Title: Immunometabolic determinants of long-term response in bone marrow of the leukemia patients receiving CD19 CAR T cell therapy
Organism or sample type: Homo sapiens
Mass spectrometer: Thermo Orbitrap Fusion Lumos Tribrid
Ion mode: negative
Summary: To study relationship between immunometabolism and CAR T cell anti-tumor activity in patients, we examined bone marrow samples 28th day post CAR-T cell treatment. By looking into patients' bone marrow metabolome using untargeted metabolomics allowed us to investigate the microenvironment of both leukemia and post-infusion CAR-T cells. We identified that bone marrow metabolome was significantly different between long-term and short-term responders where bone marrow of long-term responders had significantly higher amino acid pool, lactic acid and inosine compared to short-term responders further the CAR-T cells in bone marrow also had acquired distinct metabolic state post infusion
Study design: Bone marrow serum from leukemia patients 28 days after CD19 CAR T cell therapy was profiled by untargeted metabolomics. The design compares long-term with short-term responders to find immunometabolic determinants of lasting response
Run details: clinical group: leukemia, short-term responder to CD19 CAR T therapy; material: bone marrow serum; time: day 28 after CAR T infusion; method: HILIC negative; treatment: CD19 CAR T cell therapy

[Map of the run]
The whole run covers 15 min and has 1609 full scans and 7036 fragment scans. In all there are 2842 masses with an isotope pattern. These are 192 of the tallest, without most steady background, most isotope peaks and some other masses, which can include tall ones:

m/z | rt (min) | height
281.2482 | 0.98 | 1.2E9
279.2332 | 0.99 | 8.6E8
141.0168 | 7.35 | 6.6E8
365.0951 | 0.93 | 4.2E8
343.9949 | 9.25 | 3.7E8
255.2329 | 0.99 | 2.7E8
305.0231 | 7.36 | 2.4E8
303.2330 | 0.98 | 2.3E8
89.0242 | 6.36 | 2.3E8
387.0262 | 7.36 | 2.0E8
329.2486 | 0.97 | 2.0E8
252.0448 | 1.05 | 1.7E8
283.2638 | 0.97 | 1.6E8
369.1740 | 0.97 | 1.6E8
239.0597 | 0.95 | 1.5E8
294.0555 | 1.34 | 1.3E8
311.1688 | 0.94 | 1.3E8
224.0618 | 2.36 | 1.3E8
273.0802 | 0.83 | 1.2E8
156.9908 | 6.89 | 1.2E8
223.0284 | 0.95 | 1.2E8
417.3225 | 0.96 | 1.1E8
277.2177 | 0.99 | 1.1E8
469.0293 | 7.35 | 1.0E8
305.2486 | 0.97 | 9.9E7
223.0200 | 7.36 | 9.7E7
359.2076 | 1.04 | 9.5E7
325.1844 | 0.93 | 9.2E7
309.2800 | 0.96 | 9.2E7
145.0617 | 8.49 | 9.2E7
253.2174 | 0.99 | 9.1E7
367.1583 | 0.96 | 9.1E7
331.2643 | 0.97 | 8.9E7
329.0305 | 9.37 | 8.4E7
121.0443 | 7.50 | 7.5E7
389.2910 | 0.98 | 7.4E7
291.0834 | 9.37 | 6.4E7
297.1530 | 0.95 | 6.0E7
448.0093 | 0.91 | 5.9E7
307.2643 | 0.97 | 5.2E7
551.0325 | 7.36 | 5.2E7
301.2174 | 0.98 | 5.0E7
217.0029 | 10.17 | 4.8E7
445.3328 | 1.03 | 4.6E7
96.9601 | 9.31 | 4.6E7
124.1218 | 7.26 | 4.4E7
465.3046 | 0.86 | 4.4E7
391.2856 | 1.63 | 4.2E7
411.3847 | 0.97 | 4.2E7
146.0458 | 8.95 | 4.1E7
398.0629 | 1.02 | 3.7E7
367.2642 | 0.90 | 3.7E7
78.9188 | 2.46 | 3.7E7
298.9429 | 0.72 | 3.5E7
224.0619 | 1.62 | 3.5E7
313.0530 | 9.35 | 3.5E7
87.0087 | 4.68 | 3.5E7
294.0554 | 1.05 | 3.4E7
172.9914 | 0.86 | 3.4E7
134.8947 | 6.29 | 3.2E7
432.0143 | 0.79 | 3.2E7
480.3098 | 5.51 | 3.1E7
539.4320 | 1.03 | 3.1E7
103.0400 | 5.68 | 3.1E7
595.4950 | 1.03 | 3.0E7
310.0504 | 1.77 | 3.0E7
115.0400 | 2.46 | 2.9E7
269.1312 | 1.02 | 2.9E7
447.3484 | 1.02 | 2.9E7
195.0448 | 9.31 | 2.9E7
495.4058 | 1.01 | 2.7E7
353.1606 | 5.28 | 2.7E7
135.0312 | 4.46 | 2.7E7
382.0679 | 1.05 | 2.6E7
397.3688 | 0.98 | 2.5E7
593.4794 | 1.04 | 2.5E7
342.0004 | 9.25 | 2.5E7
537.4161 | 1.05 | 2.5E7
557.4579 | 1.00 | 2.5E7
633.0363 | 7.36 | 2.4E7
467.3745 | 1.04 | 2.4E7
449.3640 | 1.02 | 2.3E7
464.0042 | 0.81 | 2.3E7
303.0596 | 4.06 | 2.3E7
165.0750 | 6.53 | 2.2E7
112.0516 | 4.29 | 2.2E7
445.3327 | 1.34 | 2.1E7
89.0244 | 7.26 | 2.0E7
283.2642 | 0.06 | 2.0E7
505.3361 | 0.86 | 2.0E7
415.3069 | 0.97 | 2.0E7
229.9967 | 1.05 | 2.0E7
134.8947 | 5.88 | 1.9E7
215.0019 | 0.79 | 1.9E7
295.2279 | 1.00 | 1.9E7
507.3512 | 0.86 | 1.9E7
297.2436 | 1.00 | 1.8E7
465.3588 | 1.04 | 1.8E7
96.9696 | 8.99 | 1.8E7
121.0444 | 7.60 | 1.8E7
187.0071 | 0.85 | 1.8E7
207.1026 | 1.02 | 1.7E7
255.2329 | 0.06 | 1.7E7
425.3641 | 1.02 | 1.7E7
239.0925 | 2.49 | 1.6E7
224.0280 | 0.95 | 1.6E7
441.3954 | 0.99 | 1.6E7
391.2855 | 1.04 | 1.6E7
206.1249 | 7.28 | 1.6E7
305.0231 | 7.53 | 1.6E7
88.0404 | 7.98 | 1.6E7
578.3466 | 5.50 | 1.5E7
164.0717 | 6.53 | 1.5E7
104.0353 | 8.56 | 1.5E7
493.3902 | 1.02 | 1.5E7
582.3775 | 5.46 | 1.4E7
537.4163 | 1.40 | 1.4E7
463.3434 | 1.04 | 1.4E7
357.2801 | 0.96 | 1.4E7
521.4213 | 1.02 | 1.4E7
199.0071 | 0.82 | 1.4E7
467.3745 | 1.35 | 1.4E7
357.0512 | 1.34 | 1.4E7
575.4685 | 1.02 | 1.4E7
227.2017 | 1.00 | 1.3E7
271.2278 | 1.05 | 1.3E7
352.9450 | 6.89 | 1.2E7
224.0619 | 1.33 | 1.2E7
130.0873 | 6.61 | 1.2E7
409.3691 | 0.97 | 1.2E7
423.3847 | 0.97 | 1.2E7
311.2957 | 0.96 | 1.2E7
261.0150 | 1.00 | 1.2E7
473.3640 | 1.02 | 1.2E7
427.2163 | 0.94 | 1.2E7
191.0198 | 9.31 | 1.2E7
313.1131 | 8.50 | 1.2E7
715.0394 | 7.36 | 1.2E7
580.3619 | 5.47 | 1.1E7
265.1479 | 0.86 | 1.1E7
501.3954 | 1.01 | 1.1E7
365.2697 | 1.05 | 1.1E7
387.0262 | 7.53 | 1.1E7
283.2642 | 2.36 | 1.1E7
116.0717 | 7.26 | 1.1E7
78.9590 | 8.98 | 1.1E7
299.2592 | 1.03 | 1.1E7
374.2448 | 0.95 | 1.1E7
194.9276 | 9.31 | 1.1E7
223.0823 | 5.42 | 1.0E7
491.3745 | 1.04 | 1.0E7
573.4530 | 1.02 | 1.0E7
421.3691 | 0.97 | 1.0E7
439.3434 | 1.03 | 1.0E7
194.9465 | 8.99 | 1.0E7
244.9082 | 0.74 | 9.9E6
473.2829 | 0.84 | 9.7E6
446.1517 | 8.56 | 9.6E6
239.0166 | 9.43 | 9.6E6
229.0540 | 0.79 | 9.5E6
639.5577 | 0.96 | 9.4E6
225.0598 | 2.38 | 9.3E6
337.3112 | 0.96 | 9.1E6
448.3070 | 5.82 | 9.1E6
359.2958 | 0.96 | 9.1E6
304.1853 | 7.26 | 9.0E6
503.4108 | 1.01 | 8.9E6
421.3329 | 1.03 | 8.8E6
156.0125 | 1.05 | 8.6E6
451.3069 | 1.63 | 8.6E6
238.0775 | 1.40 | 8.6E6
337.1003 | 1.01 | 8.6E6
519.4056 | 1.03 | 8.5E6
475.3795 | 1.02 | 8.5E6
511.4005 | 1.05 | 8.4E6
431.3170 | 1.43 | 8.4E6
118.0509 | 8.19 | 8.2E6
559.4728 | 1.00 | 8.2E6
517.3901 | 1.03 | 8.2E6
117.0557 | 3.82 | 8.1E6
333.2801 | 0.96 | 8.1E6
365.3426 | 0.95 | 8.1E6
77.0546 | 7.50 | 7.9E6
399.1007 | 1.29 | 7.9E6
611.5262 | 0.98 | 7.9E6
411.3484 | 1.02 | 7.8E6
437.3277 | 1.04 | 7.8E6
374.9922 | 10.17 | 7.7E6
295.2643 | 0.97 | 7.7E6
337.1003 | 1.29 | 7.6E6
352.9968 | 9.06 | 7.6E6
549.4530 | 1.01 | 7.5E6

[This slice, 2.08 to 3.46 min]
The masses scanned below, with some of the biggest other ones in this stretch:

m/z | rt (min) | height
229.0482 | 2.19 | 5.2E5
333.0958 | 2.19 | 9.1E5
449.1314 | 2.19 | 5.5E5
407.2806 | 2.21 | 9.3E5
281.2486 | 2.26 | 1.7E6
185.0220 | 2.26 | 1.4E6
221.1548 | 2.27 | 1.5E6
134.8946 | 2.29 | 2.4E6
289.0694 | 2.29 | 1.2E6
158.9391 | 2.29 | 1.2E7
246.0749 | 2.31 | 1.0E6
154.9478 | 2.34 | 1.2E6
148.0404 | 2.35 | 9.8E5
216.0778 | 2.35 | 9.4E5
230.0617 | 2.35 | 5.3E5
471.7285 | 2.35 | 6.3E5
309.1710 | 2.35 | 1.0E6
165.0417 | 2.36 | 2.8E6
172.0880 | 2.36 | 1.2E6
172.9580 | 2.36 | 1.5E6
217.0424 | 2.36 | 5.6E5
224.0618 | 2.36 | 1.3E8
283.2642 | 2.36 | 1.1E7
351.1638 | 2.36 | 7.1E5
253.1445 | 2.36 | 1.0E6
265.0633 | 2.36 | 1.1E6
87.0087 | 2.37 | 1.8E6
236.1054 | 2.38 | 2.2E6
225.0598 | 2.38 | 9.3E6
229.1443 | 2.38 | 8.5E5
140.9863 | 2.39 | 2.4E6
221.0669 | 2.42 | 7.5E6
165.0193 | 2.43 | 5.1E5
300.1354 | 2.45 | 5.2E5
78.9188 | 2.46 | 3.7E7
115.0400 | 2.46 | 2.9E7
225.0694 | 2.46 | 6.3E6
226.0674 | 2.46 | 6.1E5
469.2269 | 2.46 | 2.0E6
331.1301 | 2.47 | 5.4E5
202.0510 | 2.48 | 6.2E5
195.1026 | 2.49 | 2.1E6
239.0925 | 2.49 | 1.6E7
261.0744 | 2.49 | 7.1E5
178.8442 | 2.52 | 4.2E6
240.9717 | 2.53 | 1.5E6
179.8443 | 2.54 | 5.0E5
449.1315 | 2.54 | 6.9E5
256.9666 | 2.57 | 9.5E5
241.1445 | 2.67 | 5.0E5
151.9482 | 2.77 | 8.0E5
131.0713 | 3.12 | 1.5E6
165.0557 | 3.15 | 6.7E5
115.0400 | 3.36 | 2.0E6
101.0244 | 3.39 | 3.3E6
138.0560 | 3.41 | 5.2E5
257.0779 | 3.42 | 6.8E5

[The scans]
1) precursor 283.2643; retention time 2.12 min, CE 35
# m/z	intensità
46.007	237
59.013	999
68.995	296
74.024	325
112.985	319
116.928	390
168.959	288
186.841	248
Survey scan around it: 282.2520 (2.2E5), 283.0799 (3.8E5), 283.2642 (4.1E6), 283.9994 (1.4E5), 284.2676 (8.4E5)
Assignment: Likely formula C18H36O2 ([M-H]-, ion C18H35O2-). Much of the strong signal is not assigned to this ion.

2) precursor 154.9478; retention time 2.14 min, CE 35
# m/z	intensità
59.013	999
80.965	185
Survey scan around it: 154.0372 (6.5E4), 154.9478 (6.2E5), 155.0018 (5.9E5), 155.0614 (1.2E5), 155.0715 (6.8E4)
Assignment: Likely formula C2H4O4S2 ([M-H]-, ion C2H3O4S2-). Estimated probability 0.77. The spectrum may be mixed.
Peak assignments:
80.965 = HO3S- (loss of C2H2OS)
59.013 = C2H3O2- (loss of O2S2)

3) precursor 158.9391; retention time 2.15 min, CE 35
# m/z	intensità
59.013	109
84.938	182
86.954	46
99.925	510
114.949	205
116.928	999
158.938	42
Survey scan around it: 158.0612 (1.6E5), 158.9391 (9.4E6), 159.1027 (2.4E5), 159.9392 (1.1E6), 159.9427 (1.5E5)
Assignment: Reads as inorganic or metal-containing ion. Estimated probability 0.80.

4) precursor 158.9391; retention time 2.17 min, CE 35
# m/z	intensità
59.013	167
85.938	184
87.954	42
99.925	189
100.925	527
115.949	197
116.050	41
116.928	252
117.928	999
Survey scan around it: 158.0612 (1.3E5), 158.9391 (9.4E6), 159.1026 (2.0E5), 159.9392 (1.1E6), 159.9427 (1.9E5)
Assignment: Reads as inorganic or metal-containing ion. Estimated probability 0.80.

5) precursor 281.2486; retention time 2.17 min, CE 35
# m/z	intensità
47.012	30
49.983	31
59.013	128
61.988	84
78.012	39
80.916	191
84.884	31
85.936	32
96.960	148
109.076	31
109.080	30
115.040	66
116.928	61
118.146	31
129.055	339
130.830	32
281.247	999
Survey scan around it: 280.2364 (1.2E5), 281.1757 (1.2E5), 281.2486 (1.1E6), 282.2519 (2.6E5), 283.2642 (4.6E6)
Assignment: Ion formula C18H33O2-; adduct and structure open. A better scan would help confirm this.

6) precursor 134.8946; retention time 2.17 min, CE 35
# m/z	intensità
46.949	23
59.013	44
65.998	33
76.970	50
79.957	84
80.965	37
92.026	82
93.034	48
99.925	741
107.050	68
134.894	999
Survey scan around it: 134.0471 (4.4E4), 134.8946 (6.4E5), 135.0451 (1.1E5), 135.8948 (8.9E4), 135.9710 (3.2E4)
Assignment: No confident formula. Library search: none.

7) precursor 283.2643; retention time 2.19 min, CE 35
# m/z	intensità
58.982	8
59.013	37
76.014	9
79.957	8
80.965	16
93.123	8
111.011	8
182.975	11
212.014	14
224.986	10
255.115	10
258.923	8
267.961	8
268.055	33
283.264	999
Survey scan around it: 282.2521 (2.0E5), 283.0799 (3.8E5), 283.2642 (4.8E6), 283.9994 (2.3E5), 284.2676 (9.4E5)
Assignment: Likely formula C18H36O2 ([M-H]-, ion C18H35O2-).

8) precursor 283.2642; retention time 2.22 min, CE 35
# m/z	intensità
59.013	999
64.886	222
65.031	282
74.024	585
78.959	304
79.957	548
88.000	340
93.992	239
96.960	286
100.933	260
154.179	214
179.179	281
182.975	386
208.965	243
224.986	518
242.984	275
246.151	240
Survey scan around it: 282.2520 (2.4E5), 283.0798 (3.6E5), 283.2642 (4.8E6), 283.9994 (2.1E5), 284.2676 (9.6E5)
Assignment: Ion formula C18H35O2-; adduct and structure open. Much of the strong signal is not assigned to this ion.

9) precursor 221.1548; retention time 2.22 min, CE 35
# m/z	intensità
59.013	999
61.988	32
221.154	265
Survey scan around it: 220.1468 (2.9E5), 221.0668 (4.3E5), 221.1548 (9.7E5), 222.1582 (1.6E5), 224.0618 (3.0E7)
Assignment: Ion formula C14H21O2-; adduct and structure open. Estimated probability 0.96.
Peak assignments:
221.154 = precursor
59.013 = C2H3O2-

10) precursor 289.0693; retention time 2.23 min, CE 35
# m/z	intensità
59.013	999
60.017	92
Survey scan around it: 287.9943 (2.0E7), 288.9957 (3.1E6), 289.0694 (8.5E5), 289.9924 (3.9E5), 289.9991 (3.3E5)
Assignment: By mass alone: 59.013 C2H3O2-. Formula candidates: C8H18O9P- 0.82. If right, neutral C8H19O9P, [M-H]-. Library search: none. The spectrum may be mixed.

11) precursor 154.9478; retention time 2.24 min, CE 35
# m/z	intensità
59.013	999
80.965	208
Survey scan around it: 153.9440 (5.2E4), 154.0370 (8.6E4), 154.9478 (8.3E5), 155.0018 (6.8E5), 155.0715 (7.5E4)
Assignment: Likely formula C2H4O4S2 ([M-H]-, ion C2H3O4S2-). Estimated probability 0.77. The spectrum may be mixed.
Peak assignments:
80.965 = HO3S- (loss of C2H2OS)
59.013 = C2H3O2- (loss of O2S2)

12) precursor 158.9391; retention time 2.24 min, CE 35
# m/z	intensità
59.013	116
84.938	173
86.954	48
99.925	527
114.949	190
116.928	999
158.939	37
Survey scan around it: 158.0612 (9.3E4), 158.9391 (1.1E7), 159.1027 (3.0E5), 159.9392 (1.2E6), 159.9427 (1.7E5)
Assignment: Reads as inorganic or metal-containing ion. Estimated probability 0.80.

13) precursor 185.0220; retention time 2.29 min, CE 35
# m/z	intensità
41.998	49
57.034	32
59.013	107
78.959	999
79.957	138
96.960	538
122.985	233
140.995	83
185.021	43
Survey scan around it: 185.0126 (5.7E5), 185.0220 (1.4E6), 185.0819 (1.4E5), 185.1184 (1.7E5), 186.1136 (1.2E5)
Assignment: Likely formula C4H11O6P ([M-H]-, ion C4H10O6P-). Estimated probability 0.98.
Peak assignments:
185.021 = precursor
140.995 = C2H6O5P- (loss of C2H4O)
122.985 = C2H4O4P- (loss of C2H6O2)
78.959 = O3P-
59.013 = C2H3O2-
Ranked candidates for C4H11O6P [M-H]-:
43% bis(2-hydroxyethyl) hydrogen phosphate, O=P(O)(OCCO)OCCO
57% not listed

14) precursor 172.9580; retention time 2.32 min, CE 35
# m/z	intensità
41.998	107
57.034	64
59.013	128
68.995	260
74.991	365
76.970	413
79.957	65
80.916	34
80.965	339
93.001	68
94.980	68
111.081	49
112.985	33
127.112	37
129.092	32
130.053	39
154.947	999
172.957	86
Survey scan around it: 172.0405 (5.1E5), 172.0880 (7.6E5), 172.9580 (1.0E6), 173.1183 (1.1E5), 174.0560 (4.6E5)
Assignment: Best ion formula, uncertain: C2H5O5S2-. This ion alone may not settle the call. Estimated probability 0.54.
Peak assignments:
172.957 = precursor
154.947 = C2H3O4S2- (loss of H2O)
94.980 = CH3O3S- (loss of CH2O2S)
93.001 = C2H5O2S- (loss of SO3)
80.965 = HO3S- (loss of C2H4O2S)
76.970 = CHO2S- (loss of CH4O3S)
74.991 = C2H3OS- (loss of H2O4S)
59.013 = C2H3O2-

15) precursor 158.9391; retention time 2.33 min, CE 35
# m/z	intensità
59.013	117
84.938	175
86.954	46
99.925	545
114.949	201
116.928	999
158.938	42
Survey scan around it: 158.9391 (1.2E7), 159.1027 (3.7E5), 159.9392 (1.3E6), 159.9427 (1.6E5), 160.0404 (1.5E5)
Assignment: Reads as inorganic or metal-containing ion. Estimated probability 0.80.

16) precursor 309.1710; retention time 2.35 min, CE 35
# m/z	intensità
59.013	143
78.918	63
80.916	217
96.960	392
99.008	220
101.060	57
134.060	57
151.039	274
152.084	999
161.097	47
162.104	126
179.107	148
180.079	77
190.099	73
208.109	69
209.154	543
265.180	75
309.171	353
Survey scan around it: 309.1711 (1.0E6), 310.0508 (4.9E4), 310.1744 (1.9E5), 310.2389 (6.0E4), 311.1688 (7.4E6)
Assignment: Best ion formula, uncertain: C17H25O5-. Estimated probability 0.83.
Peak assignments:
309.171 = precursor
265.180 = C16H25O3- (loss of CO2)
209.154 = C13H21O2-
179.107 = C11H15O2-
162.104 = C11H14O-•
161.097 = C11H13O-
152.084 = C9H12O2-•
151.039 = C8H7O3-
101.060 = C5H9O2-
99.008 = C4H3O3-
59.013 = C2H3O2-

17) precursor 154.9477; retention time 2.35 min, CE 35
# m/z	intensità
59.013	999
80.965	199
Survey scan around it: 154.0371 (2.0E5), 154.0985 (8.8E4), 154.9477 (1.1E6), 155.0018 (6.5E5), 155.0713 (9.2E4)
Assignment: Likely formula C2H4O4S2 ([M-H]-, ion C2H3O4S2-). Estimated probability 0.77.
Peak assignments:
80.965 = HO3S- (loss of C2H2OS)
59.013 = C2H3O2- (loss of O2S2)

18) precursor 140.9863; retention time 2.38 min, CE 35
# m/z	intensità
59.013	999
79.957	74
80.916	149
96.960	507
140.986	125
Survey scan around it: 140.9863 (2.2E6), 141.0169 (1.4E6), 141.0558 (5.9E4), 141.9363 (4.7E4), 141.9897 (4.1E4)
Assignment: Ion formula C2H5O5S-; adduct and structure open. Estimated probability 0.99. Class: Organic sulfuric acids and derivatives.
Peak assignments:
140.986 = precursor
96.960 = HO4S- (loss of C2H4O)
59.013 = C2H3O2- (loss of H2O3S)

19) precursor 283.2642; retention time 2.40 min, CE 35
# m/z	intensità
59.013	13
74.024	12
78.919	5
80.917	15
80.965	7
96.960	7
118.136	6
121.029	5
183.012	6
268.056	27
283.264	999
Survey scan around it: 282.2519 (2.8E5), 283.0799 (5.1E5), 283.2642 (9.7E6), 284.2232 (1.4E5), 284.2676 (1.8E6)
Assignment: Ion formula C18H35O2-; adduct and structure open.

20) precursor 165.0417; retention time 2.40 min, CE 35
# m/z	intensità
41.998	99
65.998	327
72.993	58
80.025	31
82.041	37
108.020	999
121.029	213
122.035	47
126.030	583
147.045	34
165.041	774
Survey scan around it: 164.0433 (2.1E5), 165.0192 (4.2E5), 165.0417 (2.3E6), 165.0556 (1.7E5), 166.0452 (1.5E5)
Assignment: 1-Methylxanthine, C6H6N4O2, [M-H]-, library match (level 2). SMILES c1nc2[nH]c(=O)n(C)c(=O)c2[nH]1. Compound class: Imidazopyrimidines.
Peak assignments:
165.041 = precursor
126.030 = C4H4N3O2- (loss of C2HN)
108.020 = C4H2N3O- (loss of C2H3NO)
82.041 = C3H4N3- (loss of C3HNO2)
80.025 = C3H2N3- (loss of C3H3NO2)
65.998 = C3NO- (loss of C3H5N3O)
41.998 = CNO- cyanate

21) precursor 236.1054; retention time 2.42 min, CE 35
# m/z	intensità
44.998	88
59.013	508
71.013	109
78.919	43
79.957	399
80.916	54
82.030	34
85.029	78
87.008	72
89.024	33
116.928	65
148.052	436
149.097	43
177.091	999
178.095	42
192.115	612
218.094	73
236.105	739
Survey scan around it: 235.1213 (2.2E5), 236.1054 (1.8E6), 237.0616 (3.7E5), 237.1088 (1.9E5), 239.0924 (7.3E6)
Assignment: Mass differences fit CO2 to 192.115. By mass alone: 87.008 C3H3O3-, 85.029 C4H5O2-, 71.013 C3H3O2-, 59.013 C2H3O2-. Formula candidates: C9H19NO4P- 0.15. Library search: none.

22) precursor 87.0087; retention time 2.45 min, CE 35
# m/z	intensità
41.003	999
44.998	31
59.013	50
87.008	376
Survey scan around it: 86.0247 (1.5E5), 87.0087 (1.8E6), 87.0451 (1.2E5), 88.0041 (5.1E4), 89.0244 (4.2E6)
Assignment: Ion formula C3H3O3-; adduct and structure open. Estimated probability 1.00.
Peak assignments:
87.008 = precursor
59.013 = C2H3O2- (loss of CO)
41.003 = C2HO- (loss of CH2O2)

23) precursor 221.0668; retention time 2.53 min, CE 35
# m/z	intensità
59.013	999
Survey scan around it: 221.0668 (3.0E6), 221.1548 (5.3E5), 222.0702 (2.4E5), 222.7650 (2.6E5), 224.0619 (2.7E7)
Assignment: Ion formula C8H13O7-; adduct and structure open. Estimated probability 0.99.
Peak assignments:
59.013 = C2H3O2-
Ranked candidates for C7H12O5 [M+HCOO]-:
25% Glyceryl diacetate, CC(=O)OCC(CO)OC(C)=O
3% [(2R,3S)-1,2-dihydroxy-5-oxopentan-3-yl] acetate, CC(=O)OC(CC=O)C(O)CO
72% not listed

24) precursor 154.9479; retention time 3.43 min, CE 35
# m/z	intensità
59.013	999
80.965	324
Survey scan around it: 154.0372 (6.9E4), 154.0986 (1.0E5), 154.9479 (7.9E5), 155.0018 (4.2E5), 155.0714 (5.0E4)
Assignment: Likely formula C2H4O4S2 ([M-H]-, ion C2H3O4S2-). Estimated probability 0.77.
Peak assignments:
80.965 = HO3S- (loss of C2H2OS)
59.013 = C2H3O2- (loss of O2S2)

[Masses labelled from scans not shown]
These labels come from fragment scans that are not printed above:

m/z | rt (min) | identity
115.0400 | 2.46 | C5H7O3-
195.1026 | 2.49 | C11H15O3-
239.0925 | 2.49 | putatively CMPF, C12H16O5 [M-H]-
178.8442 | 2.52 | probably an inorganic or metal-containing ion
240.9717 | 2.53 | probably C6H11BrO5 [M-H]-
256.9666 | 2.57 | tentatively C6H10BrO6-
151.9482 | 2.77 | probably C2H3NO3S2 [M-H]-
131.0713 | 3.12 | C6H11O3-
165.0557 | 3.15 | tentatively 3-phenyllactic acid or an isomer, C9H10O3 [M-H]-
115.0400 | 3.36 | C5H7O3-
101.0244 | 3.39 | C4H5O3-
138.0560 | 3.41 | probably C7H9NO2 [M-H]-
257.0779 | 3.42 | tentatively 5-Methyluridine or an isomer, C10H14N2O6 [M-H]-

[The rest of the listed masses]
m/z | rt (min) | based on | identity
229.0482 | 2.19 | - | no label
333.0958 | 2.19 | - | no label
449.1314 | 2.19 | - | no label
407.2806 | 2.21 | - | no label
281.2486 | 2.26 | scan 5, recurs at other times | probably C18H33O2- (perhaps background, or a peak's tail)
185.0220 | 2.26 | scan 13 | probably C4H11O6P [M-H]-
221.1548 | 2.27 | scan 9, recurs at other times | C14H21O2- (perhaps background, or a peak's tail)
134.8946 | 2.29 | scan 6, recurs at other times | no label (perhaps background, or a peak's tail)
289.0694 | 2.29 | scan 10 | no label
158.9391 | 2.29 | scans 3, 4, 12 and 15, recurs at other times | probably an inorganic or metal-containing ion (perhaps background, or a peak's tail)
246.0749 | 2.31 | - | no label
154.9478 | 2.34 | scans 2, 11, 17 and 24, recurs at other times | probably C2H4O4S2 [M-H]- (the spectrum may be mixed) (perhaps background, or a peak's tail)
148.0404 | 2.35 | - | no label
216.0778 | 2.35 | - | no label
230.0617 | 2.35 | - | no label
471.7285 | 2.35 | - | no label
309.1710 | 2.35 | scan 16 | tentatively C17H25O5-
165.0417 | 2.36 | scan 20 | putatively 1-Methylxanthine, C6H6N4O2 [M-H]-
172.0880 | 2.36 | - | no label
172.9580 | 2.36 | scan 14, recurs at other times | tentatively C2H5O5S2- (perhaps background, or a peak's tail)
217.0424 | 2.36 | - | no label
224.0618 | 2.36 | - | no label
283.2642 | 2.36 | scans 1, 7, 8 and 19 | probably C18H36O2 [M-H]- (the spectrum may be mixed)
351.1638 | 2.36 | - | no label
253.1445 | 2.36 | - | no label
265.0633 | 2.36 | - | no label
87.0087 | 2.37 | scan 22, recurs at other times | C3H3O3- (perhaps background, or a peak's tail)
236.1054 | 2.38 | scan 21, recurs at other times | no label (perhaps background, or a peak's tail)
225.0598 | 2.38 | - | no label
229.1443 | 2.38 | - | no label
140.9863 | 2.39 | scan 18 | C2H5O5S-
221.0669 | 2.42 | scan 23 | C8H13O7-
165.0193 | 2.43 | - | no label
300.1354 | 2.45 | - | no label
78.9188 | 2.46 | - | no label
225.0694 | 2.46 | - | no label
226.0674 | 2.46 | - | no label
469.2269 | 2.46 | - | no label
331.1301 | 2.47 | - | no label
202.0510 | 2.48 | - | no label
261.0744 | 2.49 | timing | probably [M+Na-2H]- of the molecule that gives 239.0925 (putatively CMPF)
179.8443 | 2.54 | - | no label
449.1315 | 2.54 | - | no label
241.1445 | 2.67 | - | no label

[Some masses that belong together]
- At 2.49 min, 2 masses probably come from one molecule, putatively CMPF (C12H16O5): 239.0925 [M-H]- and 261.0744 [M+Na-2H]-.